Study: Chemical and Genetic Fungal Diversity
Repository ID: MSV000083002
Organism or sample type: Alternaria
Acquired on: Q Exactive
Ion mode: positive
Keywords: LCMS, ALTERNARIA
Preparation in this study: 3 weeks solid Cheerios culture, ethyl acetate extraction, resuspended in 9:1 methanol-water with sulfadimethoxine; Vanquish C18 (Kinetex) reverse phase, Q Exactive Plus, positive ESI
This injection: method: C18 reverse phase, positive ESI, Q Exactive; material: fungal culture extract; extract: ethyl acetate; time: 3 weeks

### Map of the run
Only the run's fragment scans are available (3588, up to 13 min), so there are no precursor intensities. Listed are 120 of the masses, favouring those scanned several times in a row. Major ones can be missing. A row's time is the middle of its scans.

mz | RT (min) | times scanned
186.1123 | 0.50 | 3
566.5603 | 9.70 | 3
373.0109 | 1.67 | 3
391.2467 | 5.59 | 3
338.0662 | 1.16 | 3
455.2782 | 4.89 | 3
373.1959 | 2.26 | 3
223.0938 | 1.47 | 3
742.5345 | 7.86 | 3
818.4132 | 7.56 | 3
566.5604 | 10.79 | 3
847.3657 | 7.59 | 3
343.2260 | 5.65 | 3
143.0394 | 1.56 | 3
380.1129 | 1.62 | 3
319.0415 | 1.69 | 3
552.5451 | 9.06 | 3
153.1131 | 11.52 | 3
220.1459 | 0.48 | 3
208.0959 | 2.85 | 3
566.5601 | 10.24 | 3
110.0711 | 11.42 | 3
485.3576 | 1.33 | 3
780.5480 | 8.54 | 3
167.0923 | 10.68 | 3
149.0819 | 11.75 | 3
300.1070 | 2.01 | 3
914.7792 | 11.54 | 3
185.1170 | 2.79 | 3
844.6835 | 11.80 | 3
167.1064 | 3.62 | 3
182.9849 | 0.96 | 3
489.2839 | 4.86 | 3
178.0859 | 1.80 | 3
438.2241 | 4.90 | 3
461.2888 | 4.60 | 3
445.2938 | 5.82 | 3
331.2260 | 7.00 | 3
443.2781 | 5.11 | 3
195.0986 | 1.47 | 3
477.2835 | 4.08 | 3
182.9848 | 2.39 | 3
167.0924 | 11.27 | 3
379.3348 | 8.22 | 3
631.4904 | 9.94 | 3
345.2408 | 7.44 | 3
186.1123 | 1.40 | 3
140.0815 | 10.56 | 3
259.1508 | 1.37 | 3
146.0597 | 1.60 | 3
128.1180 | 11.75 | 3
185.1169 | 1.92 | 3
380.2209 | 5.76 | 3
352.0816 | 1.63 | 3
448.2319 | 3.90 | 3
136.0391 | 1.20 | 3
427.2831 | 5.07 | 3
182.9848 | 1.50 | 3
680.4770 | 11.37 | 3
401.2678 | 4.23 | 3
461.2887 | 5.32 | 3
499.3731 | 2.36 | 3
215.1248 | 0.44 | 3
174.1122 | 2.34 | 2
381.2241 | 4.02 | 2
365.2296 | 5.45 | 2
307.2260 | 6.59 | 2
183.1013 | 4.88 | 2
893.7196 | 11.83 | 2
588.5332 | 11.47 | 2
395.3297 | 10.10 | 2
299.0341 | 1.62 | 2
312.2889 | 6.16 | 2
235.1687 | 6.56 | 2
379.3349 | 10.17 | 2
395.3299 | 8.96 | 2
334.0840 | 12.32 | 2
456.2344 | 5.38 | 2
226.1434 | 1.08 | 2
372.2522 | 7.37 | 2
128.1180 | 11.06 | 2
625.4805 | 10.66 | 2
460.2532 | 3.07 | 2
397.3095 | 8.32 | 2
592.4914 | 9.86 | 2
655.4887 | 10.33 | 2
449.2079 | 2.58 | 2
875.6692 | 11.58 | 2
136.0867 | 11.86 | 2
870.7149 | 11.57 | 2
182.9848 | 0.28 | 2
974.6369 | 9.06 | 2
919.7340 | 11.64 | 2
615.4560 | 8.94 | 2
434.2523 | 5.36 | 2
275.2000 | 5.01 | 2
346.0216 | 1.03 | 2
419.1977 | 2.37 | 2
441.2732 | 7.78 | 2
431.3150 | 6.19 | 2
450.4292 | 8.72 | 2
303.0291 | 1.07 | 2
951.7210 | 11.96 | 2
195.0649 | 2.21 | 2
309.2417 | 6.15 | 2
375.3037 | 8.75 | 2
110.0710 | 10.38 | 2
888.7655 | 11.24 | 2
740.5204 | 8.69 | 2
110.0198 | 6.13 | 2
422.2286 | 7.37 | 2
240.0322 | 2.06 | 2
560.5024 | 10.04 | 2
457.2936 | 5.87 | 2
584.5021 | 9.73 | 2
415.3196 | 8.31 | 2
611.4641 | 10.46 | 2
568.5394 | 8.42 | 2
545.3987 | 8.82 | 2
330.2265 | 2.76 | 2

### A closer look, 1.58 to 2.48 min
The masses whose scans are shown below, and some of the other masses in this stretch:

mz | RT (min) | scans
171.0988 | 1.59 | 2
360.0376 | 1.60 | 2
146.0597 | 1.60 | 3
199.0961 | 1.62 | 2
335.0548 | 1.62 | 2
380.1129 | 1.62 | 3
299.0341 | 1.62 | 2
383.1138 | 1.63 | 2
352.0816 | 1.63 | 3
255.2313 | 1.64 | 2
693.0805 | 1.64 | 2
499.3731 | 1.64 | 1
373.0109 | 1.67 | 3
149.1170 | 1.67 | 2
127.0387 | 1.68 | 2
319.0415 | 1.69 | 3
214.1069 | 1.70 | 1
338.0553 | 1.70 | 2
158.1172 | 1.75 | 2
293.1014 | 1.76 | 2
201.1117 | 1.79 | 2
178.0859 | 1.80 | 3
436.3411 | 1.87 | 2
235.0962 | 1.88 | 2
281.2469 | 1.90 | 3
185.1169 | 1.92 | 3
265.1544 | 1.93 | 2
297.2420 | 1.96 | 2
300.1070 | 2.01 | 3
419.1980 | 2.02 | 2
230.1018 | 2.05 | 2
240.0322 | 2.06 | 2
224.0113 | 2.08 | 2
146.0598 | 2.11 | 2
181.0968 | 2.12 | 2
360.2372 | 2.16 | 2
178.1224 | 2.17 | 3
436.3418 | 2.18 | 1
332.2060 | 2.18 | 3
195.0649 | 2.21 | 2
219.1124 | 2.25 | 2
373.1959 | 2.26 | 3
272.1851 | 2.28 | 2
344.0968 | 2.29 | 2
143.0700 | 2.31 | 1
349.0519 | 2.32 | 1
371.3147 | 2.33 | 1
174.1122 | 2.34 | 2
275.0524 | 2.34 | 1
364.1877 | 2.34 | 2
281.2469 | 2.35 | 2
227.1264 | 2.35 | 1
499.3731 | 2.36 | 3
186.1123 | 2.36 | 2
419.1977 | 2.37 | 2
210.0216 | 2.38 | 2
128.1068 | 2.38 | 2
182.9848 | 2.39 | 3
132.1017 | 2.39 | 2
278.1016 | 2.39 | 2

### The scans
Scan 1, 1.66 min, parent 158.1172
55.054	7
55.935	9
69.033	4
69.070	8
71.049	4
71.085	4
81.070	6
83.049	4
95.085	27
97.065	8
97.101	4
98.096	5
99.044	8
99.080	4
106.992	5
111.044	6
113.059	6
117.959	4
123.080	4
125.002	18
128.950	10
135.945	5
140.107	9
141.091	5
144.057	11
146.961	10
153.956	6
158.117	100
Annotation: Composition C8H16NO2+; not identified further. (p = 0.99).
Annotated peaks:
- m/z 55.054 C4H7+
- m/z 69.033 C4H5O+
- m/z 69.070 C5H9+
- m/z 71.049 C4H7O+
- m/z 71.085 C5H11+
- m/z 81.070 C6H9+
- m/z 83.049 C5H7O+
- m/z 95.085 C7H11+
- m/z 97.065 C6H9O+
- m/z 97.101 C7H13+
- m/z 98.096 C6H12N+
- m/z 99.044 C5H7O2+
- m/z 99.080 C6H11O+
- m/z 113.059 C6H9O2+
- m/z 123.080 C8H11O+
- m/z 140.107 C8H14NO+
- m/z 141.091 C8H13O2+
- m/z 158.117 C8H16NO2+ (precursor)

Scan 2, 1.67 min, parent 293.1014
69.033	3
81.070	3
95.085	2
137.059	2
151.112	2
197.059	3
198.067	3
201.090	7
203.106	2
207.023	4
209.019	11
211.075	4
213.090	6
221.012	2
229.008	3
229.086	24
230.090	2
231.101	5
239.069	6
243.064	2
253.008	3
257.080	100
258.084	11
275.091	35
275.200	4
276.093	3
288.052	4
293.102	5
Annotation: Formula C15H16O6, ion [M+H]+. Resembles Altenuene (COc1cc(O)c2c(c1)C1=CC(O)C(O)CC1(C)OC2=O) but not peak for peak; possibly an isomer. Class: Benzopyrans.
Annotated peaks:
- m/z 69.033 C4H5O+
- m/z 197.059 C13H9O2+
- m/z 201.090 C13H13O2+
- m/z 203.106 C13H15O2+
- m/z 211.075 C14H11O2+
- m/z 213.090 C14H13O2+
- m/z 229.086 C14H13O3+
- m/z 231.101 C14H15O3+
- m/z 239.069 C15H11O3+
- m/z 257.080 C15H13O4+
- m/z 275.091 C15H15O5+
- m/z 293.102 C15H17O6+ (precursor)

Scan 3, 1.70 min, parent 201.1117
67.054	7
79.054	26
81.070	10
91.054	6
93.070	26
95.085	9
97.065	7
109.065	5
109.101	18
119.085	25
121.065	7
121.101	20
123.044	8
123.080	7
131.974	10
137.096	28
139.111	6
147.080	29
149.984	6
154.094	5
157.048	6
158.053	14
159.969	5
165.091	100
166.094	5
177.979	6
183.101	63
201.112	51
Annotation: Composition C10H17O4+; not identified further. (p = 1.00).
Annotated peaks:
- m/z 67.054 C5H7+
- m/z 79.054 C6H7+
- m/z 81.070 C6H9+
- m/z 91.054 C7H7+
- m/z 93.070 C7H9+
- m/z 95.085 C7H11+
- m/z 97.065 C6H9O+
- m/z 109.065 C7H9O+
- m/z 109.101 C8H13+
- m/z 119.085 C9H11+
- m/z 121.065 C8H9O+
- m/z 123.044 C7H7O2+
- m/z 123.080 C8H11O+
- m/z 137.096 C9H13O+
- m/z 139.111 C9H15O+
- m/z 147.080 C10H11O+
- m/z 157.048 C7H9O4+
- m/z 165.091 C10H13O2+
- m/z 183.101 C10H15O3+
- m/z 201.112 C10H17O4+ (precursor)

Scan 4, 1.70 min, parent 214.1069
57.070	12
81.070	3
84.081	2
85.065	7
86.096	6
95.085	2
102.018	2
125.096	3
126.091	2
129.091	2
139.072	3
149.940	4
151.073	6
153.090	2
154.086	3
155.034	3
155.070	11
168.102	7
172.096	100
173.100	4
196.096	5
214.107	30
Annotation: Ion C10H16NO4+, likely [M+H]+ of C10H15NO4; structure open. (p = 0.78).
Annotated peaks:
- m/z 57.070 C4H9+
- m/z 85.065 C5H9O+
- m/z 86.096 C5H12N+
- m/z 155.070 C8H11O3+
- m/z 168.102 C9H14NO2+
- m/z 172.096 C8H14NO3+
- m/z 196.096 C10H14NO3+
- m/z 214.107 C10H16NO4+ (precursor)

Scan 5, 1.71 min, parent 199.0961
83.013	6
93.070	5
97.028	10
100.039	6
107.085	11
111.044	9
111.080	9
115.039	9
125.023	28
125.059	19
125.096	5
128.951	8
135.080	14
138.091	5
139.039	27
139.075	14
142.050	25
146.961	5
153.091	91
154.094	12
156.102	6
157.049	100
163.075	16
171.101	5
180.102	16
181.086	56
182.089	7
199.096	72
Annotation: Ion C10H15O4+, likely [M+H]+ of C10H14O4; structure open. (p = 0.99).
Annotated peaks:
- m/z 83.013 C4H3O2+
- m/z 93.070 C7H9+
- m/z 97.028 C5H5O2+
- m/z 107.085 C8H11+
- m/z 111.044 C6H7O2+
- m/z 111.080 C7H11O+
- m/z 115.039 C5H7O3+
- m/z 125.023 C6H5O3+
- m/z 125.059 C7H9O2+
- m/z 125.096 C8H13O+
- m/z 135.080 C9H11O+
- m/z 139.039 C7H7O3+
- m/z 139.075 C8H11O2+
- m/z 153.091 C9H13O2+
- m/z 157.049 C7H9O4+
- m/z 163.075 C10H11O2+
- m/z 171.101 C9H15O3+
- m/z 181.086 C10H13O3+
- m/z 199.096 C10H15O4+ (precursor)

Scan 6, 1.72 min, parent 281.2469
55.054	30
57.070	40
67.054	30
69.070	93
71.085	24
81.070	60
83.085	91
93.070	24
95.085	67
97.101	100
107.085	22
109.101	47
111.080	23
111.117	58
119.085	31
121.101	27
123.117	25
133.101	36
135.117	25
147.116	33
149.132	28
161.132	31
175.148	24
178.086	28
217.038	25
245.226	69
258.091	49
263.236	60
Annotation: Composition C18H33O2+; not identified further. (p = 1.00). Likely class: Fatty Acyls.
Annotated peaks:
- m/z 55.054 C4H7+
- m/z 57.070 C4H9+
- m/z 67.054 C5H7+
- m/z 69.070 C5H9+
- m/z 71.085 C5H11+
- m/z 81.070 C6H9+
- m/z 83.085 C6H11+
- m/z 93.070 C7H9+
- m/z 95.085 C7H11+
- m/z 97.101 C7H13+
- m/z 107.085 C8H11+
- m/z 109.101 C8H13+
- m/z 111.080 C7H11O+
- m/z 111.117 C8H15+
- m/z 119.085 C9H11+
- m/z 123.117 C9H15+
- m/z 133.101 C10H13+
- m/z 135.117 C10H15+
- m/z 147.116 C11H15+
- m/z 149.132 C11H17+
- m/z 245.226 C18H29+
- m/z 263.236 C18H31O+

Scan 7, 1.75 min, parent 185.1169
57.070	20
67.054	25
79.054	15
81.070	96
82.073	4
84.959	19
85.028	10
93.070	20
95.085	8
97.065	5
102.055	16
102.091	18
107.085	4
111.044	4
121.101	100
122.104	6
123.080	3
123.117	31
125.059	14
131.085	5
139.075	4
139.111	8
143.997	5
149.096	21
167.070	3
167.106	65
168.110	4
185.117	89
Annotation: Ion C10H17O3+, likely [M+H]+ of C10H16O3; structure open. (p = 0.93).
Annotated peaks:
- m/z 57.070 C4H9+
- m/z 67.054 C5H7+
- m/z 79.054 C6H7+
- m/z 81.070 C6H9+
- m/z 85.028 C4H5O2+
- m/z 93.070 C7H9+
- m/z 95.085 C7H11+
- m/z 97.065 C6H9O+
- m/z 111.044 C6H7O2+
- m/z 123.117 C9H15+
- m/z 125.059 C7H9O2+
- m/z 131.085 C10H11+
- m/z 139.075 C8H11O2+
- m/z 139.111 C9H15O+
- m/z 149.096 C10H13O+
- m/z 167.106 C10H15O2+
- m/z 185.117 C10H17O3+ (precursor)

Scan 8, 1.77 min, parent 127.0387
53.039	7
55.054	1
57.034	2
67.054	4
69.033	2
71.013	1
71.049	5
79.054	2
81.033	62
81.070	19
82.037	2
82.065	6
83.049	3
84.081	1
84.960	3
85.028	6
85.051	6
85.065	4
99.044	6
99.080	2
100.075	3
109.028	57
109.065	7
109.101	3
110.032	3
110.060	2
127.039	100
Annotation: Composition C6H7O3+; not identified further. (p = 1.00).
Annotated peaks:
- m/z 53.039 C4H5+
- m/z 71.049 C4H7O+
- m/z 81.033 C5H5O+
- m/z 83.049 C5H7O+
- m/z 85.028 C4H5O2+
- m/z 99.044 C5H7O2+
- m/z 109.028 C6H5O2+
- m/z 127.039 C6H7O3+ (precursor)

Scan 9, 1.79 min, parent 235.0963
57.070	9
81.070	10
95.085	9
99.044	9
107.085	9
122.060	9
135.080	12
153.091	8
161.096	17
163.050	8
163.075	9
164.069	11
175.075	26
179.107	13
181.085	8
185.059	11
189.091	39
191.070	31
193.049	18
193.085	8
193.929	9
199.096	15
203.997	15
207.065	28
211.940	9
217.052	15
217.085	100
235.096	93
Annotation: Composition C13H15O4+; not identified further. (p = 1.00).
Annotated peaks:
- m/z 57.070 C4H9+
- m/z 81.070 C6H9+
- m/z 95.085 C7H11+
- m/z 99.044 C5H7O2+
- m/z 107.085 C8H11+
- m/z 135.080 C9H11O+
- m/z 153.091 C9H13O2+
- m/z 161.096 C11H13O+
- m/z 163.075 C10H11O2+
- m/z 175.075 C11H11O2+
- m/z 179.107 C11H15O2+
- m/z 181.085 C10H13O3+
- m/z 185.059 C12H9O2+
- m/z 189.091 C12H13O2+
- m/z 191.070 C11H11O3+
- m/z 193.049 C10H9O4+
- m/z 193.085 C11H13O3+
- m/z 207.065 C11H11O4+
- m/z 217.085 C13H13O3+
- m/z 235.096 C13H15O4+ (precursor)

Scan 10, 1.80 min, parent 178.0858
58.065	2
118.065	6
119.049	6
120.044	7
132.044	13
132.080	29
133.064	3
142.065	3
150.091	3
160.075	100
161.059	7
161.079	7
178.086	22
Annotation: Composition C10H12NO2+; not identified further. (p = 1.00).
Annotated peaks:
- m/z 118.065 C8H8N+
- m/z 119.049 C8H7O+
- m/z 120.044 C7H6NO+
- m/z 132.044 C8H6NO+
- m/z 132.080 C9H10N+
- m/z 160.075 C10H10NO+
- m/z 161.059 C10H9O2+
- m/z 178.086 C10H12NO2+ (precursor)

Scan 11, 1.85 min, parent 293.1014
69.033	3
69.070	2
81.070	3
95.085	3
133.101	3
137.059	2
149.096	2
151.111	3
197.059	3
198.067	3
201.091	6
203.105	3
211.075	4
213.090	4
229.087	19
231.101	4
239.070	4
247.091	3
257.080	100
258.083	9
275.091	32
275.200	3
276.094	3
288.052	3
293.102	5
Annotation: [M+H]+ of C15H16O6. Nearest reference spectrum Altenuene, COc1cc(O)c2c(c1)C1=CC(O)C(O)CC1(C)OC2=O; the fit is partial, so an isomer is as likely.
Annotated peaks:
- m/z 69.033 C4H5O+
- m/z 201.091 C13H13O2+
- m/z 203.105 C13H15O2+
- m/z 211.075 C14H11O2+
- m/z 213.090 C14H13O2+
- m/z 231.101 C14H15O3+
- m/z 239.070 C15H11O3+
- m/z 257.080 C15H13O4+
- m/z 275.091 C15H15O5+
- m/z 293.102 C15H17O6+ (precursor)

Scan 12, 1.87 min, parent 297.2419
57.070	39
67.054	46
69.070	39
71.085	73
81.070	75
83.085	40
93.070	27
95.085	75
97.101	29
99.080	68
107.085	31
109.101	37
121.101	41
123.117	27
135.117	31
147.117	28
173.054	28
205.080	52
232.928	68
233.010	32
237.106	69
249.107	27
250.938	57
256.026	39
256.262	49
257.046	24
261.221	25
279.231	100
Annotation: Composition C18H33O3+; not identified further. (p = 1.00). Likely class: Fatty Acyls.
Annotated peaks:
- m/z 57.070 C4H9+
- m/z 67.054 C5H7+
- m/z 69.070 C5H9+
- m/z 71.085 C5H11+
- m/z 81.070 C6H9+
- m/z 83.085 C6H11+
- m/z 93.070 C7H9+
- m/z 95.085 C7H11+
- m/z 97.101 C7H13+
- m/z 99.080 C6H11O+
- m/z 107.085 C8H11+
- m/z 109.101 C8H13+
- m/z 123.117 C9H15+
- m/z 135.117 C10H15+
- m/z 147.117 C11H15+
- m/z 261.221 C18H29O+
- m/z 279.231 C18H31O2+

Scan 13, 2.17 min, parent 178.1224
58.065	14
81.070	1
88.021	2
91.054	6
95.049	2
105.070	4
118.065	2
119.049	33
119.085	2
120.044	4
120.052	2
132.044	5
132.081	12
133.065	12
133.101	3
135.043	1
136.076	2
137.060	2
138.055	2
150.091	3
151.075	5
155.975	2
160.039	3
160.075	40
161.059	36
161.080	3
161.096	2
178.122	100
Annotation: Composition C11H16NO+; not identified further.

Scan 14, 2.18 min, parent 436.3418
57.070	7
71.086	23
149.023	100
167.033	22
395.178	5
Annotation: Ion C26H46NO4+, likely [M+NH4]+ of C26H42O4; structure open. (p = 0.93). Likely class: Benzene and substituted derivatives.
Candidates for C26H42O4 [M+NH4]+, with the chance of each:
- Dinonyl phthalate, CCCCCCCCCOC(=O)c1ccccc1C(=O)OCCCCCCCCC, p=11%
- Octyl decyl phthalate, CCCCCCCCCCOC(=O)c1ccccc1C(=O)OCCCCCCCC, p=5%
- 1-O-heptyl 2-O-undecyl benzene-1,2-dicarboxylate, CCCCCCCCCCCOC(=O)c1ccccc1C(=O)OCCCCCCC, p=4%
- bis(2-ethylheptyl) benzene-1,2-dicarboxylate, CCCCCC(CC)COC(=O)c1ccccc1C(=O)OCC(CC)CCCCC, p=3%
- none of these, p=77%
Annotated peaks:
- m/z 57.070 C4H9+
- m/z 71.086 C5H11+
- m/z 149.023 C8H5O3+
- m/z 167.033 C8H7O4+

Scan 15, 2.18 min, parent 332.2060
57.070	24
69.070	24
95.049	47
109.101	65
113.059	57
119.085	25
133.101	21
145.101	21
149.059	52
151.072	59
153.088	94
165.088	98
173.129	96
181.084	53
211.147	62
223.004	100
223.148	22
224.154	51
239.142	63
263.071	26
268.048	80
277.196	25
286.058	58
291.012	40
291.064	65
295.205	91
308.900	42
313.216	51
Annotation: Tentative composition C16H30NO6+. A better scan would help confirm this. Some main peaks are unassigned, so the spectrum may be mixed.

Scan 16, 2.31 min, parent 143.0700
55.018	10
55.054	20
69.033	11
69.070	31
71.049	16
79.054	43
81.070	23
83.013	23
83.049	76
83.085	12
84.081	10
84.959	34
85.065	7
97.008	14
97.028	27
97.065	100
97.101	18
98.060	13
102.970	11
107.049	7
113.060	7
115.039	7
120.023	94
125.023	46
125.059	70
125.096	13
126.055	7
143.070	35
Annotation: Mass differences fit H2O to 125.059, CH2O2 to 97.065, C2H4O2 to 83.049, CH2O2 + H2O to 79.054. Fragments with one fitting formula: 125.059 C7H9O2+, 115.039 C5H7O3+, 113.060 C6H9O2+, 98.060 C5H8NO+, 97.065 C6H9O+, 97.028 C5H5O2+, 85.065 C5H9O+, 83.085 C6H11+, 83.049 C5H7O+, 83.013 C4H3O2+, 81.070 C6H9+, 79.054 C6H7+, 71.049 C4H7O+, 69.070 C5H9+, 69.033 C4H5O+, 55.054 C4H7+, 55.018 C3H3O+.

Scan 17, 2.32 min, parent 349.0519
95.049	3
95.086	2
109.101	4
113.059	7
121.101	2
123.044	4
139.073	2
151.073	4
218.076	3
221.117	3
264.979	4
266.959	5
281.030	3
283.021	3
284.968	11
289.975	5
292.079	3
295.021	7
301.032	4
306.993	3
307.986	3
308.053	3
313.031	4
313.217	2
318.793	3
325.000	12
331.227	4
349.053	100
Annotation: Tentative composition C14H14NaO9+. This ion alone may not settle the call.

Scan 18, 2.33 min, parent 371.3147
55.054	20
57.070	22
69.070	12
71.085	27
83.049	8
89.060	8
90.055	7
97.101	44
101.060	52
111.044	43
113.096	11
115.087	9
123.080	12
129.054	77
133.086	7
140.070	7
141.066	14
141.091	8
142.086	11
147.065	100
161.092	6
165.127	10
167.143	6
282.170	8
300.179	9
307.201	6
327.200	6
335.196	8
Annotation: [M+H]+ of C22H42O4, probably Di(2-ethylhexyl) adipate, CCCCC(CC)COC(=O)CCCCC(=O)OCC(CC)CCCC. (p = 0.85). Likely class: Fatty Acyls.
Candidates for C22H42O4 [M+H]+, with the chance of each:
- Di(2-ethylhexyl) adipate, CCCCC(CC)COC(=O)CCCCC(=O)OCC(CC)CCCC, p=85%
- none of these, p=15%
Annotated peaks:
- m/z 55.054 C4H7+
- m/z 57.070 C4H9+
- m/z 69.070 C5H9+
- m/z 71.085 C5H11+
- m/z 83.049 C5H7O+
- m/z 97.101 C7H13+
- m/z 101.060 C5H9O2+
- m/z 111.044 C6H7O2+
- m/z 113.096 C7H13O+
- m/z 123.080 C8H11O+
- m/z 129.054 C6H9O3+
- m/z 141.091 C8H13O2+
- m/z 147.065 C6H11O4+
- m/z 165.127 C11H17O+
- m/z 167.143 C11H19O+

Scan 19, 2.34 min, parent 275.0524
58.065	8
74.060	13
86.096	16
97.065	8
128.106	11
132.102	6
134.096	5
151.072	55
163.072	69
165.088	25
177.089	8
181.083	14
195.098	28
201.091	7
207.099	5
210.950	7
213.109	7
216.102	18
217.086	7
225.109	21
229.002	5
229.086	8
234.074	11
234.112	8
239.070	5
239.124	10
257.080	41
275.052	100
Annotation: Fragments with one fitting formula: 97.065 C6H9O+, 74.060 C3H8NO+, 58.065 C3H8N+.

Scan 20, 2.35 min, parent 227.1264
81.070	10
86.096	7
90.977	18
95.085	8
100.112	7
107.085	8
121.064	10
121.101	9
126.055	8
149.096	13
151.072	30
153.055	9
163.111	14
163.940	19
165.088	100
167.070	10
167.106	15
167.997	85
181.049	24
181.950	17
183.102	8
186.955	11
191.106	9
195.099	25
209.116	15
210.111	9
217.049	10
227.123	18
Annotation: Tentative composition C12H19O4+. A better scan would help confirm this. Some main peaks are unassigned, so the spectrum may be mixed.

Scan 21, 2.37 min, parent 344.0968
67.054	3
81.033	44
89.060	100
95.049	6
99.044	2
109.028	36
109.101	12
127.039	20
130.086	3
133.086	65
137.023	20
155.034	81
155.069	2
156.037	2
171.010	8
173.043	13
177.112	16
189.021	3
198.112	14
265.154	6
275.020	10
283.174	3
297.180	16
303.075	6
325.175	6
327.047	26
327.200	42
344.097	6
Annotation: Ion C14H18NO9+, likely [M+NH4]+ of C14H14O9; structure open. A better scan would help confirm this. (p = 0.73).
Annotated peaks:
- m/z 81.033 C5H5O+
- m/z 89.060 C4H9O2+
- m/z 95.049 C6H7O+
- m/z 109.028 C6H5O2+
- m/z 109.101 C8H13+
- m/z 127.039 C6H7O3+
- m/z 133.086 C6H13O3+
- m/z 137.023 C7H5O3+
- m/z 155.034 C7H7O4+
- m/z 173.043 C7H9O5+
- m/z 198.112 C10H16NO3+
- m/z 344.097 C14H18NO9+ (precursor)

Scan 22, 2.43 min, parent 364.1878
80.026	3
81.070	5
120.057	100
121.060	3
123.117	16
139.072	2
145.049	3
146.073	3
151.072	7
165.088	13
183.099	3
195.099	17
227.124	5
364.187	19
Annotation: Ion C17H31ClNO5+, likely [M+H]+ of C17H30ClNO5; structure open. (p = 0.79).
Candidates for C17H30ClNO5 [M+H]+, with the chance of each:
- CC1(C)CC(OC(=O)CCC(=O)OCCO)CC(C)(C)N1CCCl (in silico), p=18%
- none of these, p=82%
Annotated peaks:
- m/z 81.070 C6H9+
- m/z 120.057 C5H11ClN+
- m/z 123.117 C9H15+
- m/z 364.187 C17H31ClNO5+ (precursor)

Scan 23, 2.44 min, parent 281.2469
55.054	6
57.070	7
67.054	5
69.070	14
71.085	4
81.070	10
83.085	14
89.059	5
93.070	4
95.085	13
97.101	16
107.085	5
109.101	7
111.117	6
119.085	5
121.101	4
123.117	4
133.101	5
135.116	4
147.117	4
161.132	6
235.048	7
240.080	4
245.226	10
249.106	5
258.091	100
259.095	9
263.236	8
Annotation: Composition C18H33O2+; not identified further. Some main peaks are unassigned, so the spectrum may be mixed.

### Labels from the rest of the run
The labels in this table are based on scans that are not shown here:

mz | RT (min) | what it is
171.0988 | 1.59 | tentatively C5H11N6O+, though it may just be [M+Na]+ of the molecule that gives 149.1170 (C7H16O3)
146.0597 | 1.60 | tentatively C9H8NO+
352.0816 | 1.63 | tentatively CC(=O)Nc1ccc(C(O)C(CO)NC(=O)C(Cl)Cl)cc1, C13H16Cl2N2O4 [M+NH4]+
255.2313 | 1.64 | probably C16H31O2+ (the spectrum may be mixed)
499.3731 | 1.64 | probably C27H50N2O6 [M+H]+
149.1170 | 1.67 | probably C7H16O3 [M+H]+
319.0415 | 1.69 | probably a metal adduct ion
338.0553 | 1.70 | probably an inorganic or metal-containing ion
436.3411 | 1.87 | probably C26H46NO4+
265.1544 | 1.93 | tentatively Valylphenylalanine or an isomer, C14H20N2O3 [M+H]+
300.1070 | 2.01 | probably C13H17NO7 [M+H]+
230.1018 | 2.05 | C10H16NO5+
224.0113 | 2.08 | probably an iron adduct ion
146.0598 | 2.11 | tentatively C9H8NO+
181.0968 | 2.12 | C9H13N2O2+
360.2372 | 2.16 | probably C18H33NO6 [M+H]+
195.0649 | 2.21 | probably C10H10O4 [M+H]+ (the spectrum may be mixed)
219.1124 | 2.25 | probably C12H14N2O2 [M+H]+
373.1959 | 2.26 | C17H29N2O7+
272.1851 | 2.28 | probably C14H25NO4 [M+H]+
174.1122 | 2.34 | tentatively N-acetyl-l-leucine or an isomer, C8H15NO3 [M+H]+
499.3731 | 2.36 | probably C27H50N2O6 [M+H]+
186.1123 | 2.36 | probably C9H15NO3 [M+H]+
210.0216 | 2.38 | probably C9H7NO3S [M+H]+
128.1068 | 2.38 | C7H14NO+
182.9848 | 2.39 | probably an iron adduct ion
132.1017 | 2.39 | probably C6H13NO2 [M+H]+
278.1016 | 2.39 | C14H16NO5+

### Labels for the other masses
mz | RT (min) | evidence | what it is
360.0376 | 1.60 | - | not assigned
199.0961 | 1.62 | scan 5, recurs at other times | probably C10H14O4 [M+H]+ (perhaps background, or a peak's tail)
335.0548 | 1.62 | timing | probably [M+H]+ of the molecule that gives 352.0816 (tentatively CC(=O)Nc1ccc(C(O)C(CO)NC(=O)C(Cl)Cl)cc1)
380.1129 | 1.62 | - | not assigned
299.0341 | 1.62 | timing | probably [M+H-2H2O]+ of the molecule that gives 352.0816 (tentatively CC(=O)Nc1ccc(C(O)C(CO)NC(=O)C(Cl)Cl)cc1)
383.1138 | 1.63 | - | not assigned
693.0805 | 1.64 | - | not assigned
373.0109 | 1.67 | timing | probably [M+K]+ of the molecule that gives 352.0816 (tentatively CC(=O)Nc1ccc(C(O)C(CO)NC(=O)C(Cl)Cl)cc1)
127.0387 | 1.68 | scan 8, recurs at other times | C6H7O3+ (perhaps background, or a peak's tail)
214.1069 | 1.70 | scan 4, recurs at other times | probably C10H15NO4 [M+H]+ (perhaps background, or a peak's tail)
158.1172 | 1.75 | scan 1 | C8H16NO2+
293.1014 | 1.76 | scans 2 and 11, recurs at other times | tentatively Altenuene or an isomer, C15H16O6 [M+H]+ (perhaps background, or a peak's tail)
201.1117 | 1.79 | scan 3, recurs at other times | C10H17O4+ (perhaps background, or a peak's tail)
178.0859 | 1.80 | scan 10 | C10H12NO2+
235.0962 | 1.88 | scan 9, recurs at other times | C13H15O4+ (perhaps background, or a peak's tail)
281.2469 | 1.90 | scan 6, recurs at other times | C18H33O2+ (perhaps background, or a peak's tail)
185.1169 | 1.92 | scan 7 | probably C10H16O3 [M+H]+
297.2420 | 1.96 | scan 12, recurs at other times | C18H33O3+ (perhaps background, or a peak's tail)
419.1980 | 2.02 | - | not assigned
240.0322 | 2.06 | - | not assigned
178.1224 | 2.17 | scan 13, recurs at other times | probably C11H16NO+ (perhaps background, or a peak's tail)
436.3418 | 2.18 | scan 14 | probably C26H42O4 [M+NH4]+
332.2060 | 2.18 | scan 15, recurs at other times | tentatively C16H30NO6+ (the spectrum may be mixed) (perhaps background, or a peak's tail)
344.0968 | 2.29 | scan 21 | probably C14H14O9 [M+NH4]+
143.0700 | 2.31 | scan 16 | not assigned
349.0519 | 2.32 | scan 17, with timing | probably [M+Na]+ of the molecule that gives 344.0968 (C14H14O9)
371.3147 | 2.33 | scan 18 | likely Di(2-ethylhexyl) adipate, C22H42O4 [M+H]+, usually a lab contaminant
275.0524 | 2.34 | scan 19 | not assigned
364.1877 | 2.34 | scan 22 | probably C17H30ClNO5 [M+H]+
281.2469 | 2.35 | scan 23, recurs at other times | probably C18H33O2+ (the spectrum may be mixed) (perhaps background, or a peak's tail)
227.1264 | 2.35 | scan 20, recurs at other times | tentatively C12H19O4+ (the spectrum may be mixed) (perhaps background, or a peak's tail)
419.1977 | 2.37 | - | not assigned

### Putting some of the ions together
- At 1.63 min, 4 masses probably come from one molecule, tentatively CC(=O)Nc1ccc(C(O)C(CO)NC(=O)C(Cl)Cl)cc1 (C13H16Cl2N2O4): 352.0816 [M+NH4]+, 335.0548 [M+H]+, 373.0109 [M+K]+ and 299.0341 [M+H-2H2O]+.
- At 2.29 min, 2 masses probably come from one molecule, C14H14O9: 344.0968 [M+NH4]+ and 349.0519 [M+Na]+.